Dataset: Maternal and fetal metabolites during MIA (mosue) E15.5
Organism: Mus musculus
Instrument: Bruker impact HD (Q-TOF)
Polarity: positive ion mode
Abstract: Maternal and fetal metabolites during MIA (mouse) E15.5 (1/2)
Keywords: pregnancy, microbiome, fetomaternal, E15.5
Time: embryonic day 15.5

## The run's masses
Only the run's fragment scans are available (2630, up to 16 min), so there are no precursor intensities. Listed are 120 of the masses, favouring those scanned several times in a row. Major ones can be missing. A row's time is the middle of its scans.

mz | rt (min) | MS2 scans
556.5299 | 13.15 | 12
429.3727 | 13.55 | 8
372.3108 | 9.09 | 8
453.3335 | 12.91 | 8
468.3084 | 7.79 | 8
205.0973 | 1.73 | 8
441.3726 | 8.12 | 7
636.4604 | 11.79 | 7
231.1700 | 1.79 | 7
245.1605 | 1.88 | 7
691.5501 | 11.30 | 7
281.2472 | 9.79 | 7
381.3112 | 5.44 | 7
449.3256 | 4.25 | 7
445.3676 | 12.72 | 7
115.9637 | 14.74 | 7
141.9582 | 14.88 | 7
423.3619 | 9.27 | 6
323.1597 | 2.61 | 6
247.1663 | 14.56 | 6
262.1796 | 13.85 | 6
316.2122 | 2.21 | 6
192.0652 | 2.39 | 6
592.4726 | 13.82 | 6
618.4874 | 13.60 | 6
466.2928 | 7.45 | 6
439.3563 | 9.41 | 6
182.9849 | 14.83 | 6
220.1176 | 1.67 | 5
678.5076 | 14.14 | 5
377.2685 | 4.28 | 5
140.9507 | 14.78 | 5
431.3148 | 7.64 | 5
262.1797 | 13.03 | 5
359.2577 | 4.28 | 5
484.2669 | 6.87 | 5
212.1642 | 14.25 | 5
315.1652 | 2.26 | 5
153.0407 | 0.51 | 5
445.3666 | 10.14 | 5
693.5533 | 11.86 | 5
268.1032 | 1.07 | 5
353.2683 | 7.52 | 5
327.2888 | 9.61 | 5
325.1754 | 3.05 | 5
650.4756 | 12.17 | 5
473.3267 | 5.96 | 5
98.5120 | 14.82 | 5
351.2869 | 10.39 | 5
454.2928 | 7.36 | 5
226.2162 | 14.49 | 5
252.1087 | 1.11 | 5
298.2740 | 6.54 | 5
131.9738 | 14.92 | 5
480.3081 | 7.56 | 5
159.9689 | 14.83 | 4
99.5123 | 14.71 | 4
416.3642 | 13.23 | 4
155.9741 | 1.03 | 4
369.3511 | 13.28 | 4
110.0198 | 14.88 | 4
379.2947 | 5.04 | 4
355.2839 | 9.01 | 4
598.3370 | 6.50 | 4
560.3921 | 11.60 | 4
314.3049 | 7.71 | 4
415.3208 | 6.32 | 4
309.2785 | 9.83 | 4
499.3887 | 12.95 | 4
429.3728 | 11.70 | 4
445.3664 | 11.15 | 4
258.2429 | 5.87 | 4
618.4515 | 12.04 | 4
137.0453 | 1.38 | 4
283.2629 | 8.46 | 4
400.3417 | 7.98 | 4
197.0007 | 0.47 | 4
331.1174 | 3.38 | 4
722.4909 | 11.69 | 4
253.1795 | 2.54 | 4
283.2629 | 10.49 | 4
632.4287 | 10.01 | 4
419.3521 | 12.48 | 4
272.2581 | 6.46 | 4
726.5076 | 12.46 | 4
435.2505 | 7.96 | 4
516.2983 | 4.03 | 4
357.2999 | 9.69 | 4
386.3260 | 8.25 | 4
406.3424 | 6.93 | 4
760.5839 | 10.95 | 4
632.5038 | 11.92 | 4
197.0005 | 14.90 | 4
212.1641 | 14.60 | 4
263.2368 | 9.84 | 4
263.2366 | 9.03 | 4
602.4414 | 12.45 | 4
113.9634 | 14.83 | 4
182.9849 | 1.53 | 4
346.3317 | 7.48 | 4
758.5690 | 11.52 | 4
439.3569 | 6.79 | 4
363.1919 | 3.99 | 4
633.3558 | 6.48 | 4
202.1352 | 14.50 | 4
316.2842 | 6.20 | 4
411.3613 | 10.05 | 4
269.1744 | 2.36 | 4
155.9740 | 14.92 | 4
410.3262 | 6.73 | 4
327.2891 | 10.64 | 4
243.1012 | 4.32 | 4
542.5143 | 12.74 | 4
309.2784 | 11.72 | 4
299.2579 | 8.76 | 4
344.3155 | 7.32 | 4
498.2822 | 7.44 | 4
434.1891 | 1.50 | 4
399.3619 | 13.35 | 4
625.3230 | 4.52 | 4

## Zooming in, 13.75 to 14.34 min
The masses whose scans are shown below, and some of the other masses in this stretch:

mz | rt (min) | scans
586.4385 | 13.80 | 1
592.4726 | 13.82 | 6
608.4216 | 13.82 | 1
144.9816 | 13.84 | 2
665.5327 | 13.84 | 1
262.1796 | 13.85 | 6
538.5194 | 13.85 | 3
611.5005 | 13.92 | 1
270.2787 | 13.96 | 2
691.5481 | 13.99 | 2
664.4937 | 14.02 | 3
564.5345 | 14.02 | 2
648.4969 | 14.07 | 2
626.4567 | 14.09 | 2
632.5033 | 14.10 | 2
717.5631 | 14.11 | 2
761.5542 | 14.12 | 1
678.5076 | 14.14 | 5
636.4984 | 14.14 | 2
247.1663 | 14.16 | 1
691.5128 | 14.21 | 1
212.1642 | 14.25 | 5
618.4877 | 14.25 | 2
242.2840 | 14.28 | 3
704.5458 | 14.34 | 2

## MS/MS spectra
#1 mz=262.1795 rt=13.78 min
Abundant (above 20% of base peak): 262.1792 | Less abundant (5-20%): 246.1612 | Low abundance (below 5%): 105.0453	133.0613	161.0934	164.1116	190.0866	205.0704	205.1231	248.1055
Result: Ion formula probably C16H24NO2+.

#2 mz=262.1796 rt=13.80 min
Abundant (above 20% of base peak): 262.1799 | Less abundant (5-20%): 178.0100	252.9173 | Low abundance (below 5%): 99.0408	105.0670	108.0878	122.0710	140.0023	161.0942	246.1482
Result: Ion formula probably C16H24NO2+. This scan alone may not settle the call.

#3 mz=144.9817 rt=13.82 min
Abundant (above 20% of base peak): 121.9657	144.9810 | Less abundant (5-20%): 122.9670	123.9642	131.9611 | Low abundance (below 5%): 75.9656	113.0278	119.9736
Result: Reads as inorganic or metal-containing ion. Confidence 0.80.

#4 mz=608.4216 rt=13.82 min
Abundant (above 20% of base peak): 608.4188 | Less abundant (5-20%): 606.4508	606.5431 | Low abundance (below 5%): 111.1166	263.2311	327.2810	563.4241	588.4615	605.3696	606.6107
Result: Ion formula probably C36H60NNaO3P+. Another ion of the same compound would help confirm this.

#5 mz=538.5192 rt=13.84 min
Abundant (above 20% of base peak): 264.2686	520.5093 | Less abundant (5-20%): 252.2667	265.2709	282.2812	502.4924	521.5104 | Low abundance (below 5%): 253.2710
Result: Ion formula probably C34H68NO3+. This spectrum alone may not be enough to confirm it. Confidence 0.70.
Fragment ions: 264.2686: C18H34N+; 520.5093: C34H66NO2+ (loss of H2O)

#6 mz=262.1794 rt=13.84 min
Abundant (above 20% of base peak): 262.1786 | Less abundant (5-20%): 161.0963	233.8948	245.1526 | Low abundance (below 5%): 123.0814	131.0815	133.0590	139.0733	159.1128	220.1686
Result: Ion formula probably C16H24NO2+.

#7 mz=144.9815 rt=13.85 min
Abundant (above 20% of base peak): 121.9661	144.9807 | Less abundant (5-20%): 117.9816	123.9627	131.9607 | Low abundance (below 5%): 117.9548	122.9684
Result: Reads as inorganic or metal-containing ion. Confidence 0.80.

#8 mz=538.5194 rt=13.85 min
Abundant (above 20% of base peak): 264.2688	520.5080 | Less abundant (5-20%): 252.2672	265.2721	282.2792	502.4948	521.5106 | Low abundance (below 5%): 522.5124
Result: [M+H]+ of Cer 18:1;O2/16:0, C34H67NO3 (rule-based lipid annotation).
Fragment ions: 252.2672: C17H34N+; 264.2688: C18H34N+; 282.2792: C18H36NO+; 520.5080: C34H66NO2+ (loss of H2O)

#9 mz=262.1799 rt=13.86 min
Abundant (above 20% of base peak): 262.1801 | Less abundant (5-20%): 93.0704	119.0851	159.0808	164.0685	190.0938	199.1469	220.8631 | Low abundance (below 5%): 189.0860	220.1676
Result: Ion formula C16H24NO2+; adduct and structure open. Confidence 0.95.
Fragment ions: 93.0704: C7H9+; 119.0851: C9H11+; 159.0808: C11H11O+; 199.1469: C15H19+ (loss of CH5NO2); 262.1801: C16H24NO2+ (precursor)

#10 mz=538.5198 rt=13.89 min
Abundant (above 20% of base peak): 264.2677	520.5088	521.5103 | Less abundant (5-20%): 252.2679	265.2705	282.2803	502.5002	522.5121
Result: The fragments point to ceramide: Cer 18:1;O2/16:0, C34H67NO3, [M+H]+.
Fragment ions: 252.2679: C17H34N+; 264.2677: C18H34N+; 520.5088: C34H66NO2+ (loss of H2O)

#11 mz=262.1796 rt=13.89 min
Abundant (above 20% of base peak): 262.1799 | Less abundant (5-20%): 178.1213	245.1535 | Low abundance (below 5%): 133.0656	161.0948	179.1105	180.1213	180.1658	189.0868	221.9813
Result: Ion formula probably C16H24NO2+.

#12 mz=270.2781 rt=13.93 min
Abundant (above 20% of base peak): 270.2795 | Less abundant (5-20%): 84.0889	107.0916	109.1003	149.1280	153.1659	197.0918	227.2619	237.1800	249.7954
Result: Ion formula probably C17H36NO+. This scan alone may not settle the call.

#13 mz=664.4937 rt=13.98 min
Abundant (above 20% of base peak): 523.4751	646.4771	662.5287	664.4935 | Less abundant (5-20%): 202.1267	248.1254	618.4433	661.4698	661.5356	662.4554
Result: Ion formula probably C35H71NO8P+. This scan alone may not settle the call.

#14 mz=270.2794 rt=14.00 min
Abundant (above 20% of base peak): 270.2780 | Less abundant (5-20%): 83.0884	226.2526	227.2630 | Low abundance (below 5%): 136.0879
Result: Ion formula C17H36NO+; adduct and structure open.

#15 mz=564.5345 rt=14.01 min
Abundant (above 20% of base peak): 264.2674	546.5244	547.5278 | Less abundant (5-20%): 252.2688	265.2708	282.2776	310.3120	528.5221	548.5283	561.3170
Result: Fragments are those of a ceramide. Mass fits Cer 18:1;O2/18:1, C36H69NO3, as [M+H]+.
Fragment ions: 252.2688: C17H34N+; 264.2674: C18H34N+; 282.2776: C18H36NO+; 546.5244: C36H68NO2+ (loss of H2O)

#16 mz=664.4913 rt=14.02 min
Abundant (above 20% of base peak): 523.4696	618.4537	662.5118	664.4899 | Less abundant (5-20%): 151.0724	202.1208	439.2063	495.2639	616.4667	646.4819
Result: Fragments are those of a phosphatidylethanolamine. Mass fits PE 30:0, C35H70NO8P, as [M+H]+.
Fragment ions: 523.4696: C33H63O4+; 646.4819: C35H69NO7P+ (loss of H2O); 664.4899: C35H71NO8P+ (precursor)

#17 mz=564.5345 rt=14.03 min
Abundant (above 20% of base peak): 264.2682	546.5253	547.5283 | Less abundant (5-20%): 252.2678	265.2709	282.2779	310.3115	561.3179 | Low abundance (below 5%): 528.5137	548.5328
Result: [M+H]+ of Cer 18:1;O2/18:1, C36H69NO3 (rule-based lipid annotation).
Fragment ions: 252.2678: C17H34N+; 264.2682: C18H34N+; 282.2779: C18H36NO+; 528.5137: C36H66NO+ (loss of 2 H2O); 546.5253: C36H68NO2+ (loss of H2O)

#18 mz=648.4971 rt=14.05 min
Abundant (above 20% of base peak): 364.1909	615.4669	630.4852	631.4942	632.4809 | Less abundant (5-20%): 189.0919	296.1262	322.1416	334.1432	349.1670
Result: Precursor loses H2O to 630.4852.

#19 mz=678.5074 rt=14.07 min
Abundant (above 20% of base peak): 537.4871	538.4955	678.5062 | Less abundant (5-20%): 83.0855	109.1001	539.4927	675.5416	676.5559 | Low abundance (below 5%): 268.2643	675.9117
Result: PE 31:0, C36H72NO8P, [M+H]+; phosphatidylethanolamine by its class-specific fragments. Only the total of carbons and double bonds is known.
Fragment ions: 83.0855: C6H11+; 109.1001: C8H13+; 537.4871: C34H65O4+; 678.5062: C36H73NO8P+ (precursor)

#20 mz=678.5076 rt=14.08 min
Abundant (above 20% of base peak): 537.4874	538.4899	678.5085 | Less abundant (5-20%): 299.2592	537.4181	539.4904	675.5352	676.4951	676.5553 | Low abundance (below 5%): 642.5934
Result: PE 31:0, C36H72NO8P, [M+H]+; phosphatidylethanolamine by its class-specific fragments.
Fragment ions: 537.4874: C34H65O4+; 678.5085: C36H73NO8P+ (precursor)

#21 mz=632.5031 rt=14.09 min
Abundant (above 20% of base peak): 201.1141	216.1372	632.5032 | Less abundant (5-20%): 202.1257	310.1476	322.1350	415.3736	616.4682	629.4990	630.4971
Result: Not annotated.

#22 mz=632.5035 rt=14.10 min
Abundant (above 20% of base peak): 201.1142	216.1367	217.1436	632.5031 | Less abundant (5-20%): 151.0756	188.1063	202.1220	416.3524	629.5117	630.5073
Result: Small ions: 151.0756 C9H11O2+.

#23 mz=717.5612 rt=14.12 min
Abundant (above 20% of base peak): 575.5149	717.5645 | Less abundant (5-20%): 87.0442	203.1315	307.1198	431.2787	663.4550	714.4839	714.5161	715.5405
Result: Small ions: 87.0442 C4H7O2+.

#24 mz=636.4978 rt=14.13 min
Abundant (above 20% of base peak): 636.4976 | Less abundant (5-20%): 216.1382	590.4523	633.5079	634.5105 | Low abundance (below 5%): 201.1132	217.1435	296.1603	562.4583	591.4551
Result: Not annotated.

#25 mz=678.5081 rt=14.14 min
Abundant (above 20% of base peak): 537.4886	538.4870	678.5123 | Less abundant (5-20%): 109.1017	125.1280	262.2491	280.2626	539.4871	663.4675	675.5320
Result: [M+H]+ of PE 31:0, C36H72NO8P (rule-based lipid annotation).
Fragment ions: 109.1017: C8H13+; 280.2626: C18H34NO+; 537.4886: C34H65O4+; 678.5123: C36H73NO8P+ (precursor)

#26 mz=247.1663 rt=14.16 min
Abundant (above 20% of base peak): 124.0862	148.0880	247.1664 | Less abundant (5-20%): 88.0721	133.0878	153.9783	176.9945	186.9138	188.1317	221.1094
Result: Ion formula probably C12H19N6+. This scan alone may not settle the call. Confidence 0.72.
Fragment ions: 124.0862: C6H10N3+; 247.1664: C12H19N6+ (precursor)

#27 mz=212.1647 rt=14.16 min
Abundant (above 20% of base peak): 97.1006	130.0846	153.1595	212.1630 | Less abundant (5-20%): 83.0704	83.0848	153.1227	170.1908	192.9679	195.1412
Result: Ion formula C12H22NO2+; adduct and structure open. This scan alone may not settle the call.

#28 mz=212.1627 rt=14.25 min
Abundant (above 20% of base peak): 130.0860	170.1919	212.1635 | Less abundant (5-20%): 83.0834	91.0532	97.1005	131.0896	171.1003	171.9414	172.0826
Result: Small ions: 130.0860 C6H12NO2+, 97.1005 C7H13+.

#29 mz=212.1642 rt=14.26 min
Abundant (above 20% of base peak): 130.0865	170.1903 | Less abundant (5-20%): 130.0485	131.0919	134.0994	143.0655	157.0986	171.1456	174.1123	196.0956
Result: Small ions: 130.0865 C6H12NO2+.

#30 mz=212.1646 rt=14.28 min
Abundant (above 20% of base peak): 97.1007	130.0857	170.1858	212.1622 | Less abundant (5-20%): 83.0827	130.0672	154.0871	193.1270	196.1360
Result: Small ions: 130.0857 C6H12NO2+, 97.1007 C7H13+.

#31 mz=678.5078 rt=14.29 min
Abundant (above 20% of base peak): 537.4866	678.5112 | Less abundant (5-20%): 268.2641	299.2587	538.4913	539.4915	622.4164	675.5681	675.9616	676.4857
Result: PE 31:0, C36H72NO8P, [M+H]+; phosphatidylethanolamine by its class-specific fragments.
Fragment ions: 299.2587: C18H35O3+; 537.4866: C34H65O4+; 678.5112: C36H73NO8P+ (precursor)

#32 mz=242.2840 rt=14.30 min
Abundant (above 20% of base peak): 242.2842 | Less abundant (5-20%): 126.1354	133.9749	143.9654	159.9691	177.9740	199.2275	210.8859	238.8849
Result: Ion formula probably C16H36N+.

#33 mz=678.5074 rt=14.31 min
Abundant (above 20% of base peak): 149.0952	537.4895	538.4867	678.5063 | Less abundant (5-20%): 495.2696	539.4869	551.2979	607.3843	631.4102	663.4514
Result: Level 3: PE 31:0 | C36H72NO8P | [M+H]+. Sum composition; the individual chains are not resolved.
Fragment ions: 149.0952: C10H13O+; 678.5063: C36H73NO8P+ (precursor)

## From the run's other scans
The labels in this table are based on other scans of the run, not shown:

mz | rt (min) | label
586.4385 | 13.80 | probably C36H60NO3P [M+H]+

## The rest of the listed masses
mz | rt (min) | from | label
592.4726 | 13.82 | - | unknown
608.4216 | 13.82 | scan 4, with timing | probably [M+Na]+ of the molecule that gives 586.4385 (C36H60NO3P)
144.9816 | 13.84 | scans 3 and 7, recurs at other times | probably an inorganic or metal-containing ion (perhaps background, or a peak's tail)
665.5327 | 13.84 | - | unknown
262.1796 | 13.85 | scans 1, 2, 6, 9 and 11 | tentatively C16H24NO2+
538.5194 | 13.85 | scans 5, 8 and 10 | Cer 18:1;O2/16:0, C34H67NO3 [M+H]+
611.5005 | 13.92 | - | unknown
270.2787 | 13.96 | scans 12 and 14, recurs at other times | tentatively C17H36NO+ (perhaps background, or a peak's tail)
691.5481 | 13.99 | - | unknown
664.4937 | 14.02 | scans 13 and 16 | PE 30:0, C35H70NO8P [M+H]+
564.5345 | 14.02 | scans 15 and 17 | Cer 18:1;O2/18:1, C36H69NO3 [M+H]+
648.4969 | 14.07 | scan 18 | unknown
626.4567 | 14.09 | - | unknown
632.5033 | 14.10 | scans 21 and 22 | unknown
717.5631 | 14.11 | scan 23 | unknown
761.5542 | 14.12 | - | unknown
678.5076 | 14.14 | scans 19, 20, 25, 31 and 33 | PE 31:0, C36H72NO8P [M+H]+
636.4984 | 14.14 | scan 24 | unknown
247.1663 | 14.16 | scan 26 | tentatively C12H19N6+
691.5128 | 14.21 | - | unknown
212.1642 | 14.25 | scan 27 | probably C12H22NO2+
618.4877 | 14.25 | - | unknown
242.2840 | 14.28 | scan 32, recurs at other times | tentatively C16H36N+ (perhaps background, or a peak's tail)
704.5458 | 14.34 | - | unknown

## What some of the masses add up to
- At 13.80 min, 2 masses probably come from one molecule, C36H60NO3P: 586.4385 [M+H]+ and 608.4216 [M+Na]+.